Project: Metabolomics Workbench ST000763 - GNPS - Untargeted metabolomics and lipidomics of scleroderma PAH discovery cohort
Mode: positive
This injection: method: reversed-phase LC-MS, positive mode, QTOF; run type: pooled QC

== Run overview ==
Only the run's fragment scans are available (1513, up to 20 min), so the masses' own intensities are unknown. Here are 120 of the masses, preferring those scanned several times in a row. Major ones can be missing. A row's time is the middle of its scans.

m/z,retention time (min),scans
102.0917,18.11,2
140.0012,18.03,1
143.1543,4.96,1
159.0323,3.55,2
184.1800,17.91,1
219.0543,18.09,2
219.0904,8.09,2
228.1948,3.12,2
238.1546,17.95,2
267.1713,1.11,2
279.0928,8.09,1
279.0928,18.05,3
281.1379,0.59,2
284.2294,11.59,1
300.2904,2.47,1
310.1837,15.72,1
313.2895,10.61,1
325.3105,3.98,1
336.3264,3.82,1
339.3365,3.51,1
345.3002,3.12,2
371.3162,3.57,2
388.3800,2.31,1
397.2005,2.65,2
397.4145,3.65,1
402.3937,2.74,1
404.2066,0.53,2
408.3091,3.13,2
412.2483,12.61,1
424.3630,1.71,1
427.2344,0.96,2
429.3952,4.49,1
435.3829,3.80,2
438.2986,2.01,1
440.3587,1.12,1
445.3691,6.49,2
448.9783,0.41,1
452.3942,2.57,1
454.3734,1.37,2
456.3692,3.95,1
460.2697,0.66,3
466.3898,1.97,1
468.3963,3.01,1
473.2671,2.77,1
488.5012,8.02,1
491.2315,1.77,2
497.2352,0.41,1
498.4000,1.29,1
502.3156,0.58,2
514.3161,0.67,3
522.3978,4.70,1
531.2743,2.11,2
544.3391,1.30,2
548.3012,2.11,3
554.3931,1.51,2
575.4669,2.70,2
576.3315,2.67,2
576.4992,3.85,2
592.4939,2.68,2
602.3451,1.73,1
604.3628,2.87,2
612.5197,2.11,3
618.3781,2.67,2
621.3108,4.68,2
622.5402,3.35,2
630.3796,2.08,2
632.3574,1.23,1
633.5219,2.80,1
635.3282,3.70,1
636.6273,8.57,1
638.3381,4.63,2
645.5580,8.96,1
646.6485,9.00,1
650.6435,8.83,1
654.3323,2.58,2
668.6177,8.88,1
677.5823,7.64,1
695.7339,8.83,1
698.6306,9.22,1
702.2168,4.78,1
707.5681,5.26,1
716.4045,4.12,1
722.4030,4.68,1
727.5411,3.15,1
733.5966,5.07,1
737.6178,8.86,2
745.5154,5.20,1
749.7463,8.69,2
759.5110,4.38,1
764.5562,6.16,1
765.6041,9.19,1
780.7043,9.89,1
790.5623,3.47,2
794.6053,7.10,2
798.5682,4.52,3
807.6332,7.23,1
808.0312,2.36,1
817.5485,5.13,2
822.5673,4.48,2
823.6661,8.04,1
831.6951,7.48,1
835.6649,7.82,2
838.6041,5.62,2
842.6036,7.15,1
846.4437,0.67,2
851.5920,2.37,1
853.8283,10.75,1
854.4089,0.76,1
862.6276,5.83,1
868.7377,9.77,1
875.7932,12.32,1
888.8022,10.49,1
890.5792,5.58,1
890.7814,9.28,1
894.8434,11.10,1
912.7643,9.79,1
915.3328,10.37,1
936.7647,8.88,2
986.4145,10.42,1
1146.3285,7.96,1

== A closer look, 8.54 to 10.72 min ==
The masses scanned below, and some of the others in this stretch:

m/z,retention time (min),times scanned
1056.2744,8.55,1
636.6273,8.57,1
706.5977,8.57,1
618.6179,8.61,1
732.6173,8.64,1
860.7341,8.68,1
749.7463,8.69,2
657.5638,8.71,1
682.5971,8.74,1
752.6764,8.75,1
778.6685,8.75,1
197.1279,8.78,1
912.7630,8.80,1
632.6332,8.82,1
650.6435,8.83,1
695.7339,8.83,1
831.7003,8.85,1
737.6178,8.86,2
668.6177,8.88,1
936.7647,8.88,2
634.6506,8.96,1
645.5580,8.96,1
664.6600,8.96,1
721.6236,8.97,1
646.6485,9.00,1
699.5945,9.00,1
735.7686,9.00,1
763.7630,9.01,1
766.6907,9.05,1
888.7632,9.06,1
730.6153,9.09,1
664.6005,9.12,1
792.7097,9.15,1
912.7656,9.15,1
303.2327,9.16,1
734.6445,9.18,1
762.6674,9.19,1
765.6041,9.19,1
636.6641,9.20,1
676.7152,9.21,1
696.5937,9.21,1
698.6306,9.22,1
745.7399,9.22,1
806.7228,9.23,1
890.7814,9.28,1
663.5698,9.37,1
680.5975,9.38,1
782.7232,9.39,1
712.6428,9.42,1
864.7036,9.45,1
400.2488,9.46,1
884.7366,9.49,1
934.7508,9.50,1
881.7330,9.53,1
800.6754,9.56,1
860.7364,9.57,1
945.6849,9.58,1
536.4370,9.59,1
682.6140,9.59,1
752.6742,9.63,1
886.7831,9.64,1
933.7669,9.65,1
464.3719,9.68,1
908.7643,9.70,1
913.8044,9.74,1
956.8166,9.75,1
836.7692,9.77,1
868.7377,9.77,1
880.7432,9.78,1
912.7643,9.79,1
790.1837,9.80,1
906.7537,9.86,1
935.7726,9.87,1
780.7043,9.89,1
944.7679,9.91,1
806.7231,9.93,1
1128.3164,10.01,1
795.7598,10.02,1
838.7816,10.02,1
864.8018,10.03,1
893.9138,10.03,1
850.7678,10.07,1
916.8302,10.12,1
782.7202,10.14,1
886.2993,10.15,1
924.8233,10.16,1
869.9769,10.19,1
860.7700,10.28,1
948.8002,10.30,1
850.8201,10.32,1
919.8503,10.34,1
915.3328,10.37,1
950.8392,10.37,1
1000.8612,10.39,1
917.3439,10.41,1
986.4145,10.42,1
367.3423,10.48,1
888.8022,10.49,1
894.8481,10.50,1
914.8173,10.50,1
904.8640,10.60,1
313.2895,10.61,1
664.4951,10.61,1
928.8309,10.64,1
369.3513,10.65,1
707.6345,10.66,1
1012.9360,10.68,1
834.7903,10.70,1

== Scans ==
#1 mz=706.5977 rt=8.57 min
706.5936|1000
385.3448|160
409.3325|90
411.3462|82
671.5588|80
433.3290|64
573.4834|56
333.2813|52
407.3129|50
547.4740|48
Level 3: TG 40:3 | C43H76O6 | [M+NH4]+.
Assigned peaks:
  m/z 706.5936 C43H80NO6+ (precursor)
  m/z 671.5588 C43H75O5+ (loss of H2O + NH3)
  m/z 547.4740 C35H63O4+
  m/z 411.3462 C25H47O4+
  m/z 409.3325 C25H45O4+

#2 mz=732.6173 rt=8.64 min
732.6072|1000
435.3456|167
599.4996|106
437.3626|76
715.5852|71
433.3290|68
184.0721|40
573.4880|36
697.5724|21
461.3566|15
Ion C45H82NO6+, likely [M+NH4]+ of C45H78O6; structure open.
Assigned peaks:
  m/z 732.6072 C45H82NO6+ (precursor)
  m/z 715.5852 C45H79O6+ (loss of NH3)
  m/z 573.4880 C37H65O4+
  m/z 437.3626 C27H49O4+
  m/z 435.3456 C27H47O4+

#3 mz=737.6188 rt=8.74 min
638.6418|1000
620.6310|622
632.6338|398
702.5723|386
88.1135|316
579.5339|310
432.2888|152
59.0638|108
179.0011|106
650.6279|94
Ion formula probably C47H81N2O4+. Another ion of the same compound would help confirm this.

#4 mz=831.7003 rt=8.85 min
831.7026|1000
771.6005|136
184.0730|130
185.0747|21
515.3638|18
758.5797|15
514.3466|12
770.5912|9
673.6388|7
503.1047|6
Ion formula probably C48H97NO7P+. What was isolated is the M+1 isotope of that ion.

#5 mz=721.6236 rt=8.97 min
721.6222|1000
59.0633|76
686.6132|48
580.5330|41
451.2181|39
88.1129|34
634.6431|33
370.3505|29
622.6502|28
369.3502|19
Ion formula probably C47H81N2O3+. Another ion of the same compound would help confirm this.

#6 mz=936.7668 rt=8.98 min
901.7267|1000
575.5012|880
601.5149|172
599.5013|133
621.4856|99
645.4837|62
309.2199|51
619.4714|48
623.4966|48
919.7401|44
Ion formula probably C59H102NO7+.
Assigned peaks:
  m/z 919.7401 C59H99O7+ (loss of NH3)
  m/z 901.7267 C59H97O6+ (loss of H2O + NH3)
  m/z 621.4856 C41H65O4+
  m/z 619.4714 C41H63O4+
  m/z 599.5013 C39H67O4+
  m/z 575.5012 C37H67O4+
  m/z 309.2199 C22H29O+

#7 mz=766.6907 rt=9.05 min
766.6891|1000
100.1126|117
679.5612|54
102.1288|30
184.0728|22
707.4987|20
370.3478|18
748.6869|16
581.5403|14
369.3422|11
Low-mass fragments fit 100.1126 C6H14N+.

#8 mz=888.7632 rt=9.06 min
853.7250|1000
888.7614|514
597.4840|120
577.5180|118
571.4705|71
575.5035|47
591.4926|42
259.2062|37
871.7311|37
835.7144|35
Ion C55H102NO7+, likely [M+NH4]+ of C55H98O7; structure open. Likely class: Glycerolipids.
Assigned peaks:
  m/z 888.7614 C55H102NO7+ (precursor)
  m/z 853.7250 C55H97O6+ (loss of H2O + NH3)
  m/z 577.5180 C37H69O4+
  m/z 575.5035 C37H67O4+
  m/z 571.4705 C37H63O4+

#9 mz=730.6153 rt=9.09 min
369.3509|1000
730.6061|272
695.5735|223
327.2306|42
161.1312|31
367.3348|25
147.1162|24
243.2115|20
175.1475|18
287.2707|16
Probably CE 22:6;O, C49H76O3, as [M+NH4]+.
Assigned peaks:
  m/z 730.6061 C49H80NO3+ (precursor)
  m/z 695.5735 C49H75O2+ (loss of H2O + NH3)
  m/z 369.3509 C27H45+
  m/z 327.2306 C22H31O2+

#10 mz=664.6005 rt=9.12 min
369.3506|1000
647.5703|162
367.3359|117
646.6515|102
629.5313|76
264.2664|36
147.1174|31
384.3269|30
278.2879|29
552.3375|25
Fragments are those of a cholesteryl ester. Mass fits CE 18:3, C45H74O2, as [M+NH4]+.
Assigned peaks:
  m/z 369.3506 C27H45+
  m/z 367.3359 C27H43+

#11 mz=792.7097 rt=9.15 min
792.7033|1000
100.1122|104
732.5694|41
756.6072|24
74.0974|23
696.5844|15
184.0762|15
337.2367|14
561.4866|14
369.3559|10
Low-mass fragments fit 100.1122 C6H14N+.

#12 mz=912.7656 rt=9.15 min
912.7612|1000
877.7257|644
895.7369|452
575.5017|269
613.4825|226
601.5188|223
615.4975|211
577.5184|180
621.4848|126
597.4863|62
Ion formula probably C57H102NO7+.
Assigned peaks:
  m/z 912.7612 C57H102NO7+ (precursor)
  m/z 895.7369 C57H99O7+ (loss of NH3)
  m/z 877.7257 C57H97O6+ (loss of H2O + NH3)
  m/z 615.4975 C39H67O5+
  m/z 613.4825 C39H65O5+
  m/z 601.5188 C39H69O4+
  m/z 597.4863 C39H65O4+
  m/z 577.5184 C37H69O4+
  m/z 575.5017 C37H67O4+

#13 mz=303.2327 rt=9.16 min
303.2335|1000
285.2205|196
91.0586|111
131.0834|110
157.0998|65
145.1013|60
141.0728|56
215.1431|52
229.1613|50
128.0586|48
Composition C20H31O2+; not identified further.

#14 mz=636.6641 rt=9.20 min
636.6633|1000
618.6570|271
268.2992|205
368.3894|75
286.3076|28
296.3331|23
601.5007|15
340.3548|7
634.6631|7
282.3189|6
[M+H]+ of C42H85NO2; a weak lead is N-[(2S,3R)-3-hydroxyoctadecan-2-yl]tetracosanamide, CCCCCCCCCCCCCCCCCCCCCCCC(=O)NC(C)C(O)CCCCCCCCCCCCCCC or something close to it.
Assigned peaks:
  m/z 636.6633 C42H86NO2+ (precursor)
  m/z 618.6570 C42H84NO+ (loss of H2O)
  m/z 368.3894 C24H50NO+
  m/z 296.3331 C20H42N+
  m/z 268.2992 C18H38N+

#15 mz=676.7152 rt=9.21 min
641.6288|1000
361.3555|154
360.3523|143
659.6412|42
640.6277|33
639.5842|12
Reads as inorganic or metal-containing ion.

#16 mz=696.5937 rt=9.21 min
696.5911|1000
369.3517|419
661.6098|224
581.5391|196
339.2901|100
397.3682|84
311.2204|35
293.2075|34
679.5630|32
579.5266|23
Ion formula probably C45H78NO4+.
Assigned peaks:
  m/z 696.5911 C45H78NO4+ (precursor)
  m/z 679.5630 C45H75O4+ (loss of NH3)
  m/z 397.3682 C25H49O3+
  m/z 369.3517 C27H45+
  m/z 339.2901 C21H39O3+
  m/z 311.2204 C18H31O4+

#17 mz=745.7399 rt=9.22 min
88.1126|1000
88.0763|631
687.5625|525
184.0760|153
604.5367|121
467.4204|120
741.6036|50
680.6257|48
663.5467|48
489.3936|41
Low-mass fragments fit 88.1126 C5H14N+, 88.0763 C4H10NO+.

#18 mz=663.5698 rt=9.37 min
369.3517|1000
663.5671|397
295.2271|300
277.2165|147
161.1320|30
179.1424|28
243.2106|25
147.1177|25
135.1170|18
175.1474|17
Ion C45H75O3+, likely [M+H]+ of C45H74O3; structure open.
Assigned peaks:
  m/z 663.5671 C45H75O3+ (precursor)
  m/z 369.3517 C27H45+
  m/z 295.2271 C18H31O3+
  m/z 277.2165 C18H29O2+
Candidates for C45H74O3 [M+H]+, with the chance of each:
  CCCCCc1oc(CCCCCCC(=O)OC2CCC3(C)C(=CCC4C3CCC3(C)C(C(C)CCCC(C)C)CCC43)C2)c(C)c1C, p=14%
  none of these, p=86%

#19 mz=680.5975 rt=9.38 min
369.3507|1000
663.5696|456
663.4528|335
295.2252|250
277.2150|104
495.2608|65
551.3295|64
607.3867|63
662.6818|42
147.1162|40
Elutes with scan 18, and the two masses fit one molecule, C45H74O3, as [M+H]+ there and [M+NH4]+ here. That would make the ion C45H78NO3+.
Assigned peaks:
  m/z 663.5696 C45H75O3+ (loss of NH3)
  m/z 369.3507 C27H45+
  m/z 277.2150 C18H29O2+
  m/z 147.1162 C11H15+

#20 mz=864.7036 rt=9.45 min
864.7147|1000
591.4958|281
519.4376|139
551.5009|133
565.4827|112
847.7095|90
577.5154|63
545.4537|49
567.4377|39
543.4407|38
Composition C55H94NO6+; not identified further.
Assigned peaks:
  m/z 864.7147 C55H94NO6+ (precursor)
  m/z 847.7095 C55H93NO5+•
  m/z 591.4958 C37H67O5+
  m/z 565.4827 C35H65O5+
  m/z 543.4407 C35H59O4+

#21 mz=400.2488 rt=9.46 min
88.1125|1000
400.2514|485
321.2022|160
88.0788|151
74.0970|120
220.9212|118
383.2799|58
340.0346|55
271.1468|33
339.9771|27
Tentative formulas, best first: C24H34NO4+ 0.51. Under C24H34NO4+: assigned ions: 88.1125 C5H14N+, 74.0970 C4H12N+.

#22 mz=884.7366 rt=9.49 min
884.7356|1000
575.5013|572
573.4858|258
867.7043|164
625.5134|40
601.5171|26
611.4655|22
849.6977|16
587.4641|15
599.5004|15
Ion formula probably C55H98NO7+.
Assigned peaks:
  m/z 884.7356 C55H98NO7+ (precursor)
  m/z 867.7043 C55H95O7+ (loss of NH3)
  m/z 601.5171 C39H69O4+
  m/z 575.5013 C37H67O4+
  m/z 573.4858 C37H65O4+

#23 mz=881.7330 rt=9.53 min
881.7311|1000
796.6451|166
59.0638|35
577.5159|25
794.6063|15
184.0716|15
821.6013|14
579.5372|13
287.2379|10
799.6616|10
Ion formula probably C55H97N2O6+. Another ion of the same compound would help confirm this.
Assigned peaks:
  m/z 881.7311 C55H97N2O6+ (precursor)
  m/z 799.6616 C54H87O4+
  m/z 796.6451 C50H86NO6+ (loss of C5H11N)
  m/z 579.5372 C37H71O4+
  m/z 577.5159 C32H69N2O6+
  m/z 287.2379 C20H31O+

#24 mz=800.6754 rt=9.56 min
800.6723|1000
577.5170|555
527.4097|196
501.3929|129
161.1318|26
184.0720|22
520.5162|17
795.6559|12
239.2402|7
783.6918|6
Ion formula probably C50H90NO6+.
Assigned peaks:
  m/z 800.6723 C50H90NO6+ (precursor)
  m/z 577.5170 C37H69O4+
  m/z 527.4097 C34H55O4+
  m/z 501.3929 C32H53O4+
  m/z 161.1318 C12H17+

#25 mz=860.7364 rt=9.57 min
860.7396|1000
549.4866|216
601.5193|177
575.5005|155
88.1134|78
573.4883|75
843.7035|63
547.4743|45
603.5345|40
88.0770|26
Ion formula probably C53H98NO7+.
Assigned peaks:
  m/z 860.7396 C53H98NO7+ (precursor)
  m/z 843.7035 C53H95O7+ (loss of NH3)
  m/z 603.5345 C39H71O4+
  m/z 601.5193 C39H69O4+
  m/z 573.4883 C37H65O4+
  m/z 549.4866 C35H65O4+
  m/z 547.4743 C35H63O4+

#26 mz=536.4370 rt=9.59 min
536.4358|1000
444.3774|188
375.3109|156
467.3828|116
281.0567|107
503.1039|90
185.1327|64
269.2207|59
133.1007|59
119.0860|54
Low-mass fragments fit 133.1007 C10H13+, 119.0860 C9H11+.

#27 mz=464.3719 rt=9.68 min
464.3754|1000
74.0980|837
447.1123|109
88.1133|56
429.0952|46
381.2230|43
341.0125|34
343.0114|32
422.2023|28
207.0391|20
Ion formula probably C28H50NO4+. A better scan would help confirm this.

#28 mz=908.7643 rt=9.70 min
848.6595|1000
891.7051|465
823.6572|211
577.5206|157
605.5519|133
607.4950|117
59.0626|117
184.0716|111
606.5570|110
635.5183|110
Composition C56H103NNaO6+; not identified further. Another ion of the same compound would help confirm this.

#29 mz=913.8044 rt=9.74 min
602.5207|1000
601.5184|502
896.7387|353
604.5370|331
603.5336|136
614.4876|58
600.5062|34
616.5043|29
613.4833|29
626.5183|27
Ion formula probably C58H106NO6+. What was isolated is the M+1 isotope of that ion.

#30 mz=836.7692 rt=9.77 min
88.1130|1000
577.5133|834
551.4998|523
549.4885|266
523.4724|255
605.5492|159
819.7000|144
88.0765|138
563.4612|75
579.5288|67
Composition C52H102NO6+; not identified further. A better scan would help confirm this.
Assigned peaks:
  m/z 605.5492 C39H73O4+
  m/z 549.4885 C35H65O4+
  m/z 523.4724 C33H63O4+

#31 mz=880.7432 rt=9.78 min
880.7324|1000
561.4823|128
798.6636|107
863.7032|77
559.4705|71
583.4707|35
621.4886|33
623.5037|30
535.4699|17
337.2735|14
Ion formula probably C56H98NO6+.
Assigned peaks:
  m/z 880.7324 C56H98NO6+ (precursor)
  m/z 798.6636 C50H88NO6+ (loss of C6H10)
  m/z 623.5037 C41H67O4+
  m/z 621.4886 C41H65O4+
  m/z 583.4707 C38H63O4+
  m/z 559.4705 C36H63O4+
  m/z 535.4699 C34H63O4+
  m/z 337.2735 C21H37O3+

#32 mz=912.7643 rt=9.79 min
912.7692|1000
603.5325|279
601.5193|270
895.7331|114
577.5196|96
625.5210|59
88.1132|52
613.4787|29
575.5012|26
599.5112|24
Ion formula probably C57H102NO7+.
Assigned peaks:
  m/z 912.7692 C57H102NO7+ (precursor)
  m/z 625.5210 C41H69O4+
  m/z 603.5325 C39H71O4+
  m/z 601.5193 C39H69O4+
  m/z 577.5196 C37H69O4+
  m/z 575.5012 C37H67O4+

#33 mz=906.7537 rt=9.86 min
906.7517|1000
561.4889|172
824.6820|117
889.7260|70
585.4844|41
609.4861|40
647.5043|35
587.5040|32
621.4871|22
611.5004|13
Lipid: TG 55:8 (C58H96O6, [M+NH4]+).
Assigned peaks:
  m/z 906.7517 C58H100NO6+ (precursor)
  m/z 889.7260 C58H97O6+ (loss of NH3)
  m/z 647.5043 C43H67O4+
  m/z 621.4871 C41H65O4+
  m/z 609.4861 C40H65O4+
  m/z 587.5040 C38H67O4+
  m/z 561.4889 C36H65O4+

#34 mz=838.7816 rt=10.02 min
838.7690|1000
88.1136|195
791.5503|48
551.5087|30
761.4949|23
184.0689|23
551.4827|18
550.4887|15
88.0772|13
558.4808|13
Composition C52H104NO6+; not identified further. A better scan would help confirm this.

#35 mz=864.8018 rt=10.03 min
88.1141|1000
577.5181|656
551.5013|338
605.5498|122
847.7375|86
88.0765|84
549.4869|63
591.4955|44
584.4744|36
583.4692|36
Composition C54H106NO6+; not identified further.
Assigned peaks:
  m/z 605.5498 C39H73O4+
  m/z 577.5181 C37H69O4+
  m/z 551.5013 C35H67O4+
  m/z 549.4869 C35H65O4+

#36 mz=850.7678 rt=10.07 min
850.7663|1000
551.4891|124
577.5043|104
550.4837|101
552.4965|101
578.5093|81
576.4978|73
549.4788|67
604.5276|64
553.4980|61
Level 4: C56H100NO4+.
Assigned peaks:
  m/z 850.7663 C56H100NO4+ (precursor)
  m/z 604.5276 C38H70NO4+
  m/z 578.5093 C40H66O2+•
  m/z 577.5043 C36H67NO4+•
  m/z 576.4978 C36H66NO4+
  m/z 553.4980 C38H65O2+
  m/z 552.4965 C34H66NO4+
  m/z 550.4837 C34H64NO4+
  m/z 549.4788 C34H63NO4+•

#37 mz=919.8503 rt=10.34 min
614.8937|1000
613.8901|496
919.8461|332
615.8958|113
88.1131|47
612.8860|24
Ion formula probably C58H112NO6+. What was isolated is the M+1 isotope of that ion.

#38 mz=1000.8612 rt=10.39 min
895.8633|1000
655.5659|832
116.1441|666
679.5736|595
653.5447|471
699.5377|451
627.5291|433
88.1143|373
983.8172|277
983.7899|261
Low-mass fragments fit 116.1441 C7H18N+.

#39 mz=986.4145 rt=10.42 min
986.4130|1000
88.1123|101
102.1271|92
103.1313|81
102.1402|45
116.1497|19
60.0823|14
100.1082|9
Low-mass fragments fit 102.1271 C6H16N+, 88.1123 C5H14N+.

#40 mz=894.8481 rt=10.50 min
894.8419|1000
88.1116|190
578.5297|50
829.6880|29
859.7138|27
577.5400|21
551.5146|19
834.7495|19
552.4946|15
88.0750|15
Low-mass fragments fit 88.1116 C5H14N+, 88.0750 C4H10NO+.

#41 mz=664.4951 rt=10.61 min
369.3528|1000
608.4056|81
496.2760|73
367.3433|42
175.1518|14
Ion formula probably C39H70NO5S+.
Assigned peaks:
  m/z 369.3528 C27H45+

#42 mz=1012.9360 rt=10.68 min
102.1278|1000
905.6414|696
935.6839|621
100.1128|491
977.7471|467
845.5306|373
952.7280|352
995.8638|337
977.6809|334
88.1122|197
Low-mass fragments fit 102.1278 C6H16N+, 100.1128 C6H14N+, 88.1122 C5H14N+.

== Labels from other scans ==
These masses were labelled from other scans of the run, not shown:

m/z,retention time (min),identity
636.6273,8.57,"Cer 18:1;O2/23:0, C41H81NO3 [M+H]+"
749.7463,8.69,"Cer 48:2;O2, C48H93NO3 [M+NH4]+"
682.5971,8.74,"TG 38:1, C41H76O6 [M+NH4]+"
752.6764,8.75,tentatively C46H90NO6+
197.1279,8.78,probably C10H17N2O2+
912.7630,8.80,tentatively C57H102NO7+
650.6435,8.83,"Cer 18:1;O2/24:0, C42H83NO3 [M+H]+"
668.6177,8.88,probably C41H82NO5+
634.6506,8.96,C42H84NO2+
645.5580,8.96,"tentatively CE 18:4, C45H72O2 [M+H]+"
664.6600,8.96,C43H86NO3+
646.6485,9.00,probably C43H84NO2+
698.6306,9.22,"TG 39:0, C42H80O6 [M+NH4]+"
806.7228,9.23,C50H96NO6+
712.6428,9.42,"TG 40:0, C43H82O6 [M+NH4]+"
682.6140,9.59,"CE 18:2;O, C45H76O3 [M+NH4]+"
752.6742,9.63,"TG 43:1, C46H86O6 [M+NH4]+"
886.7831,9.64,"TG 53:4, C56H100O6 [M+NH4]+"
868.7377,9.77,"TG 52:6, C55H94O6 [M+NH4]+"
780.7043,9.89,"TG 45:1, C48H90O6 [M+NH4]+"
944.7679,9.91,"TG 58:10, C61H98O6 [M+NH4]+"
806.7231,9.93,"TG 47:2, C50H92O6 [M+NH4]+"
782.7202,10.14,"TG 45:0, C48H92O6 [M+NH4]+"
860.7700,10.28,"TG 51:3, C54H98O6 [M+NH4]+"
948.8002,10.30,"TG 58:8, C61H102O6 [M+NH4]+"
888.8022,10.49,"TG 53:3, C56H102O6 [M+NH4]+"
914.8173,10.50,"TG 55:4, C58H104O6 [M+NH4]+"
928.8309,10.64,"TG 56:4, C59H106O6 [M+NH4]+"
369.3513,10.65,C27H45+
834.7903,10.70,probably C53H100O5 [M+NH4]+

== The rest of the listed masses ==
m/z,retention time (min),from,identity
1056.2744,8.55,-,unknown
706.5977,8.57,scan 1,"TG 40:3, C43H76O6 [M+NH4]+"
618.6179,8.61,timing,probably [M+H-H2O]+ of the molecule that gives 636.6273 (Cer 18:1;O2/23:0)
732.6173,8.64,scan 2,probably C45H78O6 [M+NH4]+
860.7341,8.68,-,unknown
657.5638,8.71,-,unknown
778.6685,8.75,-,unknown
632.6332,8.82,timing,probably [M+H-H2O]+ of the molecule that gives 650.6435 (Cer 18:1;O2/24:0)
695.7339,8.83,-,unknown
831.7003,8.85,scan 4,perhaps an isotope peak of C48H97NO7P+
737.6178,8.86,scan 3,tentatively C47H81N2O4+
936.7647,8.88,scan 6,tentatively C59H102NO7+
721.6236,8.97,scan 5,tentatively C47H81N2O3+
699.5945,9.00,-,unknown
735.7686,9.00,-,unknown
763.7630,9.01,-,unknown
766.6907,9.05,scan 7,unknown
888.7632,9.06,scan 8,probably C55H98O7 [M+NH4]+
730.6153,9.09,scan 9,"likely CE 22:6;O, C49H76O3 [M+NH4]+"
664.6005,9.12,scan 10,"CE 18:3, C45H74O2 [M+NH4]+"
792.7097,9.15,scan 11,unknown
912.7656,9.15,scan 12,tentatively C57H102NO7+
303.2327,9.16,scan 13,probably C20H31O2+
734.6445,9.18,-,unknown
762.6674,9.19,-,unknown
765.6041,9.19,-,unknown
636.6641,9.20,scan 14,"tentatively N-[(2S,3R)-3-hydroxyoctadecan-2-yl]tetracosanamide or an isomer, C42H85NO2 [M+H]+"
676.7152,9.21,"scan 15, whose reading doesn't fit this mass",unknown
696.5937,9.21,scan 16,tentatively C45H78NO4+
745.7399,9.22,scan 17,unknown
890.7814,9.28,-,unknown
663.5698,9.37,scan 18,probably C45H74O3 [M+H]+
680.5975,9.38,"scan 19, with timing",probably [M+NH4]+ of the molecule that gives 663.5698 (C45H74O3)
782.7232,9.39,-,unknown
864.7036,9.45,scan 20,C55H94NO6+
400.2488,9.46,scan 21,unknown
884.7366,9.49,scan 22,tentatively C55H98NO7+
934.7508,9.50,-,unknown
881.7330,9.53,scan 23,tentatively C55H97N2O6+
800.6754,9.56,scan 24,tentatively C50H90NO6+
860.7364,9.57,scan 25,tentatively C53H98NO7+
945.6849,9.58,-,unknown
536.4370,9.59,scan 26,unknown
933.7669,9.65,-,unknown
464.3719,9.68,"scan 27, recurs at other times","tentatively C28H50NO4+ (perhaps background, or a peak's tail)"
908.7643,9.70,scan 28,probably C56H103NNaO6+
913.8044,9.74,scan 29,perhaps an isotope peak of C58H106NO6+
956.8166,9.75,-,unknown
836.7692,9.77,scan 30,probably C52H102NO6+
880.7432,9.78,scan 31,tentatively C56H98NO6+
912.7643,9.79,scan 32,tentatively C57H102NO7+
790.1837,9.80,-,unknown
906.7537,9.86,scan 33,"TG 55:8, C58H96O6 [M+NH4]+"
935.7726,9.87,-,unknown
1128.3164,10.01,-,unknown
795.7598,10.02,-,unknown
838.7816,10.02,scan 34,probably C52H104NO6+
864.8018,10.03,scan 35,C54H106NO6+
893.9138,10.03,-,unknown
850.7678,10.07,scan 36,C56H100NO4+
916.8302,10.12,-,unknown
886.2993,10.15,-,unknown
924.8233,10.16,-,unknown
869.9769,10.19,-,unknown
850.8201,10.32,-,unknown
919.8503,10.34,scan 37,perhaps an isotope peak of C58H112NO6+
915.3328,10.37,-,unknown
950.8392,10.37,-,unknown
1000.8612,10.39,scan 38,unknown
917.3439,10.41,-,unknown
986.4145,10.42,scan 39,unknown
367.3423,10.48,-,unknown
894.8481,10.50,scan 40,unknown
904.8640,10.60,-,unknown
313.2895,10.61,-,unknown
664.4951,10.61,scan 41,tentatively C39H70NO5S+
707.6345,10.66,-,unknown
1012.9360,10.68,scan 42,unknown

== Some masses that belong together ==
- At 8.57 min, 2 masses probably come from one molecule, Cer 18:1;O2/23:0 (C41H81NO3): 636.6273 [M+H]+ and 618.6179 [M+H-H2O]+.
- At 8.83 min, 2 masses probably come from one molecule, Cer 18:1;O2/24:0 (C42H83NO3): 650.6435 [M+H]+ and 632.6332 [M+H-H2O]+.
- At 9.37 min, 2 masses probably come from one molecule, C45H74O3: 663.5698 [M+H]+ and 680.5975 [M+NH4]+.